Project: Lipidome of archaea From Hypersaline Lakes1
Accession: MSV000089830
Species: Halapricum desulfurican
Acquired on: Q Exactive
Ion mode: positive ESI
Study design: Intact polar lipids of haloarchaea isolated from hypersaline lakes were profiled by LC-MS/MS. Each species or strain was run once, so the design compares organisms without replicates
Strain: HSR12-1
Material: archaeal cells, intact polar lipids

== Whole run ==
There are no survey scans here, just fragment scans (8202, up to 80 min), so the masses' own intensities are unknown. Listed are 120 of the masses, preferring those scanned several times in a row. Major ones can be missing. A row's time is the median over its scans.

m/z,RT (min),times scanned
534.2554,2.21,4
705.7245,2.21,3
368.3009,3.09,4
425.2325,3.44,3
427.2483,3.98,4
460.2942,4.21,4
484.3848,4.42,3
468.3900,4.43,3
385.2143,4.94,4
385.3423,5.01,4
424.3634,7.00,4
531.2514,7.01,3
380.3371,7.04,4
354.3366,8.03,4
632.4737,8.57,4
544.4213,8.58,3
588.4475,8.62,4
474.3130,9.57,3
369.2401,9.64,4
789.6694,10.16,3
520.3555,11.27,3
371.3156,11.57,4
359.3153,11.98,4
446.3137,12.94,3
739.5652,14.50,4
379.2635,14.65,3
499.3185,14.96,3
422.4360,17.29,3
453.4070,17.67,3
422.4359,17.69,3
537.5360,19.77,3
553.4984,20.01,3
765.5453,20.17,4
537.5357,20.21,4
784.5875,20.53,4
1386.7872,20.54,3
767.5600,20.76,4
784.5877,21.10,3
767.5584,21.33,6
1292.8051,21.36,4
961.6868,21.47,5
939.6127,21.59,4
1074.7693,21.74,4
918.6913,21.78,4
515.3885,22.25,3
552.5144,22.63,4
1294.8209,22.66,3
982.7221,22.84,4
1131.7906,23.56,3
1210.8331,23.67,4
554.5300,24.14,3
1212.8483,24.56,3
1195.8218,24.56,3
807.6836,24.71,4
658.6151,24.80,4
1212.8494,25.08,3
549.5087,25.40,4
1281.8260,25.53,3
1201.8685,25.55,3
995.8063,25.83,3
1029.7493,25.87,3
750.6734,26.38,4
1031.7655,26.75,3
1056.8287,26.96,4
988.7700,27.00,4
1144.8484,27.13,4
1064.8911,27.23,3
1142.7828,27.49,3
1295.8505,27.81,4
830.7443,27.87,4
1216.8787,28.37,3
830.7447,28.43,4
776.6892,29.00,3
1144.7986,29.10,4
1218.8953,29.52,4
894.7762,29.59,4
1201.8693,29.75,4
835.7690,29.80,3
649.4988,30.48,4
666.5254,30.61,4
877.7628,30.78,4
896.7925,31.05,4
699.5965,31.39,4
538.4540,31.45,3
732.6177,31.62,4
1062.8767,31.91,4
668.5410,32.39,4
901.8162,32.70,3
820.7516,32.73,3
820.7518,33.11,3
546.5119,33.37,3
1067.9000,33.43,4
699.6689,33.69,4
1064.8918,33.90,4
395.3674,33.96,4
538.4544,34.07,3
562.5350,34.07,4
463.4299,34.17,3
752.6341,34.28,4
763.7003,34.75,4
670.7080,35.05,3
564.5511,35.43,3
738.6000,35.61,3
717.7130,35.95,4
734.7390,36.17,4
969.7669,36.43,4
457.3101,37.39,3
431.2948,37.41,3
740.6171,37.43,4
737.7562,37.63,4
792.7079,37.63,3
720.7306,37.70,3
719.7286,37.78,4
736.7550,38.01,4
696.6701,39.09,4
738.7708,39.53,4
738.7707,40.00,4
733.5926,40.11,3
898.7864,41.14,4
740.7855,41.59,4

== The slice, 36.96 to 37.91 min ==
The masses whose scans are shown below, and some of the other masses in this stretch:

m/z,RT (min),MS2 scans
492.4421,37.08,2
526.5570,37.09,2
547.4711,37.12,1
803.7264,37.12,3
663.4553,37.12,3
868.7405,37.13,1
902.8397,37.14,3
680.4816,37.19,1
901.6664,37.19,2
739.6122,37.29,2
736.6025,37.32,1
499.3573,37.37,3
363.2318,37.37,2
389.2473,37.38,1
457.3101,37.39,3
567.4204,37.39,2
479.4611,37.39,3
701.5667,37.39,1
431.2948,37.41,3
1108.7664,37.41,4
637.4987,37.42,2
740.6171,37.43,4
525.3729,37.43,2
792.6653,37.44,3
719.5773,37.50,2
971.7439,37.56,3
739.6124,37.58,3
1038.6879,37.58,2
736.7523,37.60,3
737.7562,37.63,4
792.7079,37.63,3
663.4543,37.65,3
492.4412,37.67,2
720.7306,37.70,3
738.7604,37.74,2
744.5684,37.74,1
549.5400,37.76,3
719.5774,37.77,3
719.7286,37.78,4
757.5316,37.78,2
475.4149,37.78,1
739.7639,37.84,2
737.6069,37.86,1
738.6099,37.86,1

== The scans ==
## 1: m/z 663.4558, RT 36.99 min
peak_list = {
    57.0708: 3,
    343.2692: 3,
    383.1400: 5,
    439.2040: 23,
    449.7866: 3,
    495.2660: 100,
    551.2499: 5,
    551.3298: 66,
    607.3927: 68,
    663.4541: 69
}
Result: Assigned ions: 607.3927 C38H56O4P+, 551.3298 C34H48O4P+. Tris(2,4-di-tert-butylphenyl)phosphate, C42H63O4P, [M+H]+, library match (level 2). SMILES CC(C)(C)c1ccc(OP(=O)(Oc2ccc(C(C)(C)C)cc2C(C)(C)C)Oc2ccc(C(C)(C)C)cc2C(C)(C)C)c(C(C)(C)C)c1

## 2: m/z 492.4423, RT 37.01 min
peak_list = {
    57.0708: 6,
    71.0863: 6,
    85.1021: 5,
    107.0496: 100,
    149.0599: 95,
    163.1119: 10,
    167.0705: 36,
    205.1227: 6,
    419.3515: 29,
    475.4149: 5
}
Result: Assigned product ions: 205.1227 C13H17O2+, 167.0705 C9H11O3+, 163.1119 C11H15O+, 149.0599 C9H9O2+, 107.0496 C7H7O+, 71.0863 C5H11+. Tentatively octadecyl 3-(3-tert-butyl-4-hydroxyphenyl)propanoate, CCCCCCCCCCCCCCCCCCOC(=O)CCc1ccc(O)c(C(C)(C)C)c1 or a related isomer (C31H54O3, [M+NH4]+). Class: Fatty Acyls.
Chance of each structure for C31H54O3 [M+NH4]+:
  0.41 octadecyl 3-(3-tert-butyl-4-hydroxyphenyl)propanoate, CCCCCCCCCCCCCCCCCCOC(=O)CCc1ccc(O)c(C(C)(C)C)c1
  0.04 tetradecyl 3-(3,5-ditert-butyl-4-hydroxyphenyl)propanoate, CCCCCCCCCCCCCCOC(=O)CCc1cc(C(C)(C)C)c(O)c(C(C)(C)C)c1
  0.55 not listed

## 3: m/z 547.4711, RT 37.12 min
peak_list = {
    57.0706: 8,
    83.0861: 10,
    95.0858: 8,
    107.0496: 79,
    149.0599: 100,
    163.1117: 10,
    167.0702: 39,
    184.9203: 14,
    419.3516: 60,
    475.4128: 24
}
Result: By mass alone: 107.0496 C7H7O+, 95.0858 C7H11+, 83.0861 C6H11+, 57.0706 C4H9+. Formula: undetermined. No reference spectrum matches.

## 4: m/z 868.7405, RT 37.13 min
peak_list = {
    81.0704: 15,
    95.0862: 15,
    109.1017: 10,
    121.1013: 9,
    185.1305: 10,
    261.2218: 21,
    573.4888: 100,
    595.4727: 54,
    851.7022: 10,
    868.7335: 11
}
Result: Fragment formulas: 573.4888 C37H65O4+, 261.2218 C18H29O+. triacylglycerol; TG 52:6; C55H94O6; [M+NH4]+. Sum composition; the individual chains are not resolved.

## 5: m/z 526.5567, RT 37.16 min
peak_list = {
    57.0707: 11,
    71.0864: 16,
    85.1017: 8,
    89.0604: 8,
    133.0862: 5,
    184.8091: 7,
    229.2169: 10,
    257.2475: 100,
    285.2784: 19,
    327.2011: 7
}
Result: By mass alone: 89.0604 C4H9O2+, 85.1017 C6H13+. Formula: undetermined. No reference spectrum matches.

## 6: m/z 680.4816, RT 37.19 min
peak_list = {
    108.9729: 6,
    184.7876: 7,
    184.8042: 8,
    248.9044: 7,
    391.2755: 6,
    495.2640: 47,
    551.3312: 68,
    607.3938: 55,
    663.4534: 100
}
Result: The ion is C42H67NO4P+. This ion alone may not settle the call.

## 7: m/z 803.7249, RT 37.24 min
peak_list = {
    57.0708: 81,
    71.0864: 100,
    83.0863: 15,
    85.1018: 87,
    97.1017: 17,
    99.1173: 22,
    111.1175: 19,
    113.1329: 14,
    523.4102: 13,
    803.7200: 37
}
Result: Peaks explained: 85.1018 C6H13+, 71.0864 C5H11+, 57.0708 C4H9+. Ion formula probably C48H100O6P+.

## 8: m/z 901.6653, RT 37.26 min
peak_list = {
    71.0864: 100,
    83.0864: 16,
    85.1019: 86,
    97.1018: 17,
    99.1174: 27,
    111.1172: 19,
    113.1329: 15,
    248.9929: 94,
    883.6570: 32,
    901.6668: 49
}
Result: Losses from the precursor: H2O to 883.6570. Fragments: 883.6570 C47H97O10P2+, 248.9929 C4H11O8P2+, 85.1019 C6H13+, 71.0864 C5H11+. Tentatively PGP-Me, COP(=O)(O)OCC(O)COP(=O)(O)OCC(COCCC(C)CCCC(C)CCCC(C)CCCC(C)C)OCCC(C)CCCC(C)CCCC(C)CCCC(C)C or a related isomer (C47H98O11P2, [M+H]+).

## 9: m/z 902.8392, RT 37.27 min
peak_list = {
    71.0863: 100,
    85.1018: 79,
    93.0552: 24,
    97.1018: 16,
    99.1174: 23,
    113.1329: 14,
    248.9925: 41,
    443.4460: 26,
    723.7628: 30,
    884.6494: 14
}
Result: Fragment formulas: 723.7628 C48H99O3+, 85.1018 C6H13+, 71.0863 C5H11+. Ion formula probably C54H112NO8+.
Chance of each structure for C54H108O8 [M+NH4]+:
  0.07 CC(C)CCCC(C)CCCC(C)CCCC(C)CCCC(C)CCOCC(COC1OC(CO)C(O)C(O)C1O)OCCC(C)CCCC(C)CCCC(C)CCCC(C)C (in silico)
  0.05 CC(C)CCCC(C)CCCC(C)CCCC(C)CCCC(C)CCOC(COCCC(C)CCCC(C)CCCC(C)CCCC(C)C)COC1OC(CO)C(O)C(O)C1O (in silico)
  0.88 not listed

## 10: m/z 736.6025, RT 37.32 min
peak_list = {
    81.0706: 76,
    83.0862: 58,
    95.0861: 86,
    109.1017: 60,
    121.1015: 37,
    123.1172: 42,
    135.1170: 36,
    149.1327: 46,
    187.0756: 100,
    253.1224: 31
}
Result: Fragment formulas: 187.0756 C12H11O2+, 109.1017 C8H13+, 95.0861 C7H11+, 81.0706 C6H9+. Likely formula C51H74O2 ([M+NH4]+, ion C51H78NO2+).
Chance of each structure for C51H74O2 [M+NH4]+:
  0.13 Menaquinone MK-8(VIII-H2), CC(=CCCC(C)=CCCC(C)=CCCC(C)=CCC1=C(C)C(=O)c2ccccc2C1=O)CCC=C(C)CCC=C(C)CCC=C(C)CCCC(C)C
  0.04 CC(=CCCC(C)=CCCC(C)CCCC(C)=CCC1=C(C)C(=O)c2ccccc2C1=O)CCC=C(C)CCC=C(C)CCC1C(C)=CCCC1(C)C
  0.83 not listed

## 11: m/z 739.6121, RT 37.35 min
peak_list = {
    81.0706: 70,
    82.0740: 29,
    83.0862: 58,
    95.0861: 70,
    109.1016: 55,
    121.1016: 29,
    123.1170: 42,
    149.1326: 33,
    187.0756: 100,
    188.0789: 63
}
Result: By mass alone: 123.1170 C9H15+, 109.1016 C8H13+, 95.0861 C7H11+, 83.0862 C6H11+, 81.0706 C6H9+. Formula: undetermined. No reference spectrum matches.

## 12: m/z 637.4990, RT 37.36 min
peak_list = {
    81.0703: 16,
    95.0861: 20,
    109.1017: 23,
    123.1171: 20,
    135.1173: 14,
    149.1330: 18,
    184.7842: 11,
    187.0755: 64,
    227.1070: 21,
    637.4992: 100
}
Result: By mass alone: 149.1330 C11H17+, 123.1171 C9H15+, 109.1017 C8H13+, 95.0861 C7H11+, 81.0703 C6H9+. Formula: undetermined. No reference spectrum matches.

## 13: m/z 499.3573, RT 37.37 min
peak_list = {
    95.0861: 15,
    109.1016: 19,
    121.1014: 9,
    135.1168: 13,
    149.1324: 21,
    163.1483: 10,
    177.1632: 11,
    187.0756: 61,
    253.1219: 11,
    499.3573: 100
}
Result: By mass alone: 121.1014 C9H13+, 109.1016 C8H13+, 95.0861 C7H11+. Formula: undetermined. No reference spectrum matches.

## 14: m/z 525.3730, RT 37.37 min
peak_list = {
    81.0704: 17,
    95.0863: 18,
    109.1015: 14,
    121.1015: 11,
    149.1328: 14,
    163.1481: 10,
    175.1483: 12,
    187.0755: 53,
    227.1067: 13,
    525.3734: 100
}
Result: By mass alone: 149.1328 C11H17+, 121.1015 C9H13+, 109.1015 C8H13+, 95.0863 C7H11+, 81.0704 C6H9+. Formula: undetermined. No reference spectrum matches.

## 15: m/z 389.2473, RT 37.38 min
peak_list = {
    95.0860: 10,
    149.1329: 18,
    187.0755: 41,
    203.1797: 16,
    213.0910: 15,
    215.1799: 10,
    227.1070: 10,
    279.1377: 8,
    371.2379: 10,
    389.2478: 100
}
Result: Losses from the precursor: H2O to 371.2379. By mass alone: 149.1329 C11H17+, 95.0860 C7H11+. Formula: undetermined. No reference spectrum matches.

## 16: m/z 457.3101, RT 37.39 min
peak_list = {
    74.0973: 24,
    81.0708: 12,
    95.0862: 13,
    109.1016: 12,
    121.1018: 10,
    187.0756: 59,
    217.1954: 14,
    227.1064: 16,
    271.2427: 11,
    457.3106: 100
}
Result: By mass alone: 121.1018 C9H13+, 109.1016 C8H13+, 95.0862 C7H11+, 74.0973 C4H12N+. Formula: undetermined. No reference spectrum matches.

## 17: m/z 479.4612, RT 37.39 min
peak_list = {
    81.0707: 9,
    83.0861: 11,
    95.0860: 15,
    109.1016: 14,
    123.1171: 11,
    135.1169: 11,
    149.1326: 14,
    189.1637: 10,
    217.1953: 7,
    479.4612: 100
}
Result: By mass alone: 123.1171 C9H15+, 109.1016 C8H13+, 95.0860 C7H11+, 83.0861 C6H11+, 81.0707 C6H9+. Formula: undetermined. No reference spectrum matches.

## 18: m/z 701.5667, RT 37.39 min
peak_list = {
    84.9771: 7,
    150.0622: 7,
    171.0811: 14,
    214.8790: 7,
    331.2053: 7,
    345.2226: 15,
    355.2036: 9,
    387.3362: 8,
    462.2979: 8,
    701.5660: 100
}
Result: Ion formula probably C51H73O+. This ion alone may not settle the call.

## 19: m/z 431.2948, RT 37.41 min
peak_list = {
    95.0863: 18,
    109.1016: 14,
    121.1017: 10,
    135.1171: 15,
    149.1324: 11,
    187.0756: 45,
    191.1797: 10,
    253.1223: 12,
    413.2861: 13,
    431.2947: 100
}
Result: Losses from the precursor: H2O to 413.2861. Fragments: 187.0756 C12H11O2+, 95.0863 C7H11+. Tentatively CC=CCCC(C)=CCCC(C)=CCCC(C)=CCC1=C(C)C(=O)c2ccccc2C1=O or a related isomer (C30H38O2, [M+H]+).

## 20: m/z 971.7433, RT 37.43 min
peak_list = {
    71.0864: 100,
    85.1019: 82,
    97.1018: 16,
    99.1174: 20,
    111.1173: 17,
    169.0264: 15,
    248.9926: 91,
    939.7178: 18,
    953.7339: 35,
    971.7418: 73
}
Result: By mass alone: 111.1173 C8H15+, 99.1174 C7H15+, 97.1018 C7H13+, 85.1019 C6H13+. Formula: undetermined. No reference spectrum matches.

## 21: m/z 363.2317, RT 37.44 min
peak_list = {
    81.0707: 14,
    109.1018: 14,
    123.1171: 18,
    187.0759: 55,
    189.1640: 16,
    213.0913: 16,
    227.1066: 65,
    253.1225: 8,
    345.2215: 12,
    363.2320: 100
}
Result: Losses from the precursor: H2O to 345.2215. Assigned product ions: 213.0913 C14H13O2+, 189.1640 C14H21+, 187.0759 C12H11O2+, 123.1171 C9H15+, 109.1018 C8H13+, 81.0707 C6H9+. Ion formula probably C25H31O2+.
Chance of each structure for C25H30O2 [M+H]+:
  0.06 CC(C)=CCC(C)=CCCC(C)=CCC1=C(C)C(=O)c2ccccc2C1=O
  0.04 CC(C)=CCCC(C)=CCCC(C)=CCC1=CC(=O)c2ccccc2C1=O
  0.90 not listed

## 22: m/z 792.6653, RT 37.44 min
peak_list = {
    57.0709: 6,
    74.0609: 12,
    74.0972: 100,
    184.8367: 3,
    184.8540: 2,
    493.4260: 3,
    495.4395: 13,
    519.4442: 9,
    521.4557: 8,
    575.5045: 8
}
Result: By mass alone: 74.0972 C4H12N+, 74.0609 C3H8NO+. Formula: undetermined. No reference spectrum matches.

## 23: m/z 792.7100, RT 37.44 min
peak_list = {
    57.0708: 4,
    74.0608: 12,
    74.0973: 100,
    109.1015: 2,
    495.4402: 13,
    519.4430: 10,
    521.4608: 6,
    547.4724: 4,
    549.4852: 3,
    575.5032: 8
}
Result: Assigned ions: 519.4430 C33H59O4+, 57.0708 C4H9+. The ion is C49H94NO6+.

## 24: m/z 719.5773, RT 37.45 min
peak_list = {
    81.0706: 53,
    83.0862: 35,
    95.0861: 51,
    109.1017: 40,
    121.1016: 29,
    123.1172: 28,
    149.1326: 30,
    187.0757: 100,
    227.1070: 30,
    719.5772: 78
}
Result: Likely formula C51H74O2 ([M+H]+, ion C51H75O2+).
Chance of each structure for C51H74O2 [M+H]+:
  0.26 Dihydromenaquinone-8, CC(C)=CCCC(C)=CCCC(C)=CCCC(C)=CCCC(C)=CCCC(C)=CCCC(C)CCCC(C)=CCC1=C(C)C(=O)c2ccccc2C1=O
  0.07 CC(=CCCC(C)=CCCC(C)CCCC(C)=CCC1=C(C)C(=O)c2ccccc2C1=O)CCC=C(C)CCC=C(C)CCC1C(C)=CCCC1(C)C
  0.04 CCC(C)=CCCC(C)=CCCC(C)=CCCC(C)=CCCC(C)=CCCC(C)=CCC(C)CCCC(C)=CCC1=C(C)C(=O)c2ccccc2C1=O
  0.63 not listed

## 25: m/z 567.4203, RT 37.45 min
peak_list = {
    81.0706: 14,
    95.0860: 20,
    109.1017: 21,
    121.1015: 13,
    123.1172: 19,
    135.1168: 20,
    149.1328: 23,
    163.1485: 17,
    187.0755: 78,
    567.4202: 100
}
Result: Assigned ions: 187.0755 C12H11O2+, 149.1328 C11H17+, 109.1017 C8H13+. Ion formula probably C40H55O2+.

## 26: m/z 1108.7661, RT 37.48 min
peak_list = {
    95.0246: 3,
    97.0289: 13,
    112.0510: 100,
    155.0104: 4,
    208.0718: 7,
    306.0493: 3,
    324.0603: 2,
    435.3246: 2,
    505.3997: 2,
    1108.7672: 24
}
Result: By mass alone: 112.0510 C4H6N3O+, 97.0289 C5H5O2+. Formula: undetermined. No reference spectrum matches.

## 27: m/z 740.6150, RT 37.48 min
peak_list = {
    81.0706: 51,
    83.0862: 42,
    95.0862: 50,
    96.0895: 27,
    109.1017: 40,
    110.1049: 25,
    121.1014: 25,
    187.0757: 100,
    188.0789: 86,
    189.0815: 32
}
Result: By mass alone: 121.1014 C9H13+, 109.1017 C8H13+, 95.0862 C7H11+, 83.0862 C6H11+, 81.0706 C6H9+. Formula: undetermined. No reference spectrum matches.

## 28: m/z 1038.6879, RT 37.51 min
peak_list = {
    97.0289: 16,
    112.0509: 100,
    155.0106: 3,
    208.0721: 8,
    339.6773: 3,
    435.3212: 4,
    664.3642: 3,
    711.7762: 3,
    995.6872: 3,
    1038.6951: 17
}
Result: Peaks explained: 112.0509 C4H6N3O+, 97.0289 C5H5O2+. Tentatively CDP-2,3-bis-O-(phytanyl)-glycerol, CC(C)CCCC(C)CCCC(C)CCCC(C)CCOCC(COP(=O)(O)OP(=O)(O)OCC1OC(n2ccc(N)nc2=O)C(O)C1O)OCCC(C)CCCC(C)CCCC(C)CCCC(C)C or a related isomer (C52H101N3O13P2, [M+H]+).
Chance of each structure for C52H101N3O13P2 [M+H]+:
  0.30 CDP-2,3-bis-O-(phytanyl)-glycerol, CC(C)CCCC(C)CCCC(C)CCCC(C)CCOCC(COP(=O)(O)OP(=O)(O)OCC1OC(n2ccc(N)nc2=O)C(O)C1O)OCCC(C)CCCC(C)CCCC(C)CCCC(C)C
  0.70 not listed

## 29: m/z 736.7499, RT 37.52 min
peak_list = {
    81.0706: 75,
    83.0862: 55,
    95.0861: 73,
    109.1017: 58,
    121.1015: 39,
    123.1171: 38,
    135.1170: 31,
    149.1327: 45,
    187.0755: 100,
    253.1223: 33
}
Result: By mass alone: 149.1327 C11H17+, 109.1017 C8H13+, 95.0861 C7H11+, 83.0862 C6H11+, 81.0706 C6H9+. Formula: undetermined. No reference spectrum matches.

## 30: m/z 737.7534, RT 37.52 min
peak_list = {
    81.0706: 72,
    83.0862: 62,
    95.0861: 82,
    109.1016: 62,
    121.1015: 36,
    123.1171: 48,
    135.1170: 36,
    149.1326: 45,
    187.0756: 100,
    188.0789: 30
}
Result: By mass alone: 123.1171 C9H15+, 109.1016 C8H13+, 95.0861 C7H11+, 83.0862 C6H11+, 81.0706 C6H9+. Formula: undetermined. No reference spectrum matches.

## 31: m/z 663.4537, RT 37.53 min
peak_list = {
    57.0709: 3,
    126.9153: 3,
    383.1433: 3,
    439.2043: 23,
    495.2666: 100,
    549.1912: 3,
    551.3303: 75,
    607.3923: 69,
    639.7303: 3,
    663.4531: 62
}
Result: Fragments: 607.3923 C38H56O4P+, 551.3303 C34H48O4P+. Putatively Tris(2,4-di-tert-butylphenyl)phosphate (C42H63O4P, [M+H]+): CC(C)(C)c1ccc(OP(=O)(Oc2ccc(C(C)(C)C)cc2C(C)(C)C)Oc2ccc(C(C)(C)C)cc2C(C)(C)C)c(C(C)(C)C)c1 Isomers are not excluded.

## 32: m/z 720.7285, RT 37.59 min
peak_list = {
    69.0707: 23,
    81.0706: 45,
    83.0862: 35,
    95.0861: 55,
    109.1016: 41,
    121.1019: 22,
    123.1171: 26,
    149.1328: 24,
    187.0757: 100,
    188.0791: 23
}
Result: By mass alone: 123.1171 C9H15+, 109.1016 C8H13+, 95.0861 C7H11+, 83.0862 C6H11+, 81.0706 C6H9+. Formula: undetermined. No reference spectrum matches.

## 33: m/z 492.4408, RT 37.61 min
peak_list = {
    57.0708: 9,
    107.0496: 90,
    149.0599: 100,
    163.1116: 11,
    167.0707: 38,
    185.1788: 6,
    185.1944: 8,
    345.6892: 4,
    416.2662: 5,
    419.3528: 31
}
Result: Likely formula C31H54O3 ([M+NH4]+, ion C31H58NO3+).
Chance of each structure for C31H54O3 [M+NH4]+:
  0.62 octadecyl 3-(3-tert-butyl-4-hydroxyphenyl)propanoate, CCCCCCCCCCCCCCCCCCOC(=O)CCc1ccc(O)c(C(C)(C)C)c1
  0.04 tetradecyl 3-(3,5-ditert-butyl-4-hydroxyphenyl)propanoate, CCCCCCCCCCCCCCOC(=O)CCc1cc(C(C)(C)C)c(O)c(C(C)(C)C)c1
  0.34 not listed

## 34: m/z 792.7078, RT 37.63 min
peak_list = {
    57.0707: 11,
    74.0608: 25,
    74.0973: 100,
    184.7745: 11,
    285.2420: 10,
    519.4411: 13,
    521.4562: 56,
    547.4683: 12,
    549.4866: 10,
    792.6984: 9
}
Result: The ion is C49H94NO6+.

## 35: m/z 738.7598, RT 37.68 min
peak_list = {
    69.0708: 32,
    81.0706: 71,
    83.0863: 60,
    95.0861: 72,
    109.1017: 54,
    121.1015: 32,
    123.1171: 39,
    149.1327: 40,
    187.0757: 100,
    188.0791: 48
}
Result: By mass alone: 149.1327 C11H17+, 109.1017 C8H13+, 95.0861 C7H11+, 83.0863 C6H11+, 81.0706 C6H9+. Formula: undetermined. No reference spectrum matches.

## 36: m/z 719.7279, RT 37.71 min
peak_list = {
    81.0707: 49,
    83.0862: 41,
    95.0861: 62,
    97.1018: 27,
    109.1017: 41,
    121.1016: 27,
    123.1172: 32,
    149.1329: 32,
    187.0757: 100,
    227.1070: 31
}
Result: By mass alone: 123.1172 C9H15+, 109.1017 C8H13+, 95.0861 C7H11+, 83.0862 C6H11+, 81.0707 C6H9+. Formula: undetermined. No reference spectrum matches.

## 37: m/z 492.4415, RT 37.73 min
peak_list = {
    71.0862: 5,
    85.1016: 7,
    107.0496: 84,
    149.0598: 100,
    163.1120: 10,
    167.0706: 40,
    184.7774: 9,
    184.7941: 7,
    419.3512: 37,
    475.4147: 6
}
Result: Fragment formulas: 167.0706 C9H11O3+, 149.0598 C9H9O2+, 107.0496 C7H7O+. Likely formula C31H54O3 ([M+NH4]+, ion C31H58NO3+).
Chance of each structure for C31H54O3 [M+NH4]+:
  0.62 octadecyl 3-(3-tert-butyl-4-hydroxyphenyl)propanoate, CCCCCCCCCCCCCCCCCCOC(=O)CCc1ccc(O)c(C(C)(C)C)c1
  0.04 tetradecyl 3-(3,5-ditert-butyl-4-hydroxyphenyl)propanoate, CCCCCCCCCCCCCCOC(=O)CCc1cc(C(C)(C)C)c(O)c(C(C)(C)C)c1
  0.34 not listed

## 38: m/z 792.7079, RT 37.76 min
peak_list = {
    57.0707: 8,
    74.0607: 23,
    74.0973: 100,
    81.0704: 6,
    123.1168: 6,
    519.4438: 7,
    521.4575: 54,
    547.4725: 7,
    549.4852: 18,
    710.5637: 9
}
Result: Fragment formulas: 521.4575 C33H61O4+, 519.4438 C33H59O4+, 123.1168 C9H15+, 81.0704 C6H9+, 57.0707 C4H9+. The ion is C49H94NO6+.

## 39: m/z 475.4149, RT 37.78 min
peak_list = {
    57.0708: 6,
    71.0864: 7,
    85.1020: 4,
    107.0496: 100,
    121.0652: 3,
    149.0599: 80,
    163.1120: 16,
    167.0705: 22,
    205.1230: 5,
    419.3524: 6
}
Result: The ion is C31H55O3+. Class: Fatty Acyls.

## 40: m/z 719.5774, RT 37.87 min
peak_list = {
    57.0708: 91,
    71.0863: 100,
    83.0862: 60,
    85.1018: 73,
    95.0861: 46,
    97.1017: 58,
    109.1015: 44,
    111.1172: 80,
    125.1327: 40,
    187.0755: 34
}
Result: Fragments: 111.1172 C8H15+, 97.1017 C7H13+, 85.1018 C6H13+, 83.0862 C6H11+, 71.0863 C5H11+, 57.0708 C4H9+. Ion formula probably C51H75O2+.

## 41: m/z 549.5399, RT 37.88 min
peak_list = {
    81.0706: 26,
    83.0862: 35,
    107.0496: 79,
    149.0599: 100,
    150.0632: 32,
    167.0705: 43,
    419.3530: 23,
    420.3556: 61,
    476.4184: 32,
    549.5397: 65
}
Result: By mass alone: 107.0496 C7H7O+, 83.0862 C6H11+, 81.0706 C6H9+. Formula: undetermined. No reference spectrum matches.

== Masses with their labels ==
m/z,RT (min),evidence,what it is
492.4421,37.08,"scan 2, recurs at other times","tentatively octadecyl 3-(3-tert-butyl-4-hydroxyphenyl)propanoate or an isomer, C31H54O3 [M+NH4]+, usually a lab contaminant (perhaps background, or a peak's tail)"
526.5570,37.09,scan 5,unknown
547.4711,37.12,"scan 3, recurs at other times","unknown (perhaps background, or a peak's tail)"
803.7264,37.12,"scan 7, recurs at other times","tentatively C48H100O6P+ (perhaps background, or a peak's tail)"
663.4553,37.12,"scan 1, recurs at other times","putatively Tris(2,4-di-tert-butylphenyl)phosphate, C42H63O4P [M+H]+, usually a lab contaminant (perhaps background, or a peak's tail)"
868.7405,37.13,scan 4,"TG 52:6, C55H94O6 [M+NH4]+"
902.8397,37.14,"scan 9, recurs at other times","tentatively C54H112NO8+ (perhaps background, or a peak's tail)"
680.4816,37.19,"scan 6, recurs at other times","probably C42H67NO4P+ (perhaps background, or a peak's tail)"
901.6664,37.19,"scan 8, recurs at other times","tentatively PGP-Me or an isomer, C47H98O11P2 [M+H]+ (perhaps background, or a peak's tail)"
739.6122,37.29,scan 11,unknown
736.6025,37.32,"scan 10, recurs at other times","probably C51H74O2 [M+NH4]+ (perhaps background, or a peak's tail)"
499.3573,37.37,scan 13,unknown
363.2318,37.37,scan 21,tentatively C25H31O2+
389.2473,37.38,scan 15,unknown
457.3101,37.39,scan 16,unknown
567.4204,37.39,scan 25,tentatively C40H55O2+
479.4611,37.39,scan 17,unknown
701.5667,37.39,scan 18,tentatively C51H73O+
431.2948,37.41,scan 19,"tentatively CC=CCCC(C)=CCCC(C)=CCCC(C)=CCC1=C(C)C(=O)c2ccccc2C1=O or an isomer, C30H38O2 [M+H]+"
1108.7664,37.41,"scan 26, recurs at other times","unknown (perhaps background, or a peak's tail)"
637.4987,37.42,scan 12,unknown
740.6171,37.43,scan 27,unknown
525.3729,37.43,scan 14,unknown
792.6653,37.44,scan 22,unknown
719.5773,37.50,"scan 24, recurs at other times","probably C51H74O2 [M+H]+ (perhaps background, or a peak's tail)"
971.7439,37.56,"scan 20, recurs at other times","unknown (perhaps background, or a peak's tail)"
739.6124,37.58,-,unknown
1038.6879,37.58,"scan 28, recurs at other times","tentatively CDP-2,3-bis-O-(phytanyl)-glycerol or an isomer, C52H101N3O13P2 [M+H]+ (perhaps background, or a peak's tail)"
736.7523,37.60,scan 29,unknown
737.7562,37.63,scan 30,unknown
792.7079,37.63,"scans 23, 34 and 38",C49H94NO6+
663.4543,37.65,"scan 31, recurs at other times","putatively Tris(2,4-di-tert-butylphenyl)phosphate, C42H63O4P [M+H]+, usually a lab contaminant (perhaps background, or a peak's tail)"
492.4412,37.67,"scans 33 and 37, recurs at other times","probably C31H54O3 [M+NH4]+ (perhaps background, or a peak's tail)"
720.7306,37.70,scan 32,unknown
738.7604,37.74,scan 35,unknown
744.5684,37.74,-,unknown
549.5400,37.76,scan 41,unknown
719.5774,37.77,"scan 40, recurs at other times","tentatively C51H75O2+ (perhaps background, or a peak's tail)"
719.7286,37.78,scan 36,unknown
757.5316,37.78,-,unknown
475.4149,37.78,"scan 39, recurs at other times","C31H55O3+ (perhaps background, or a peak's tail)"
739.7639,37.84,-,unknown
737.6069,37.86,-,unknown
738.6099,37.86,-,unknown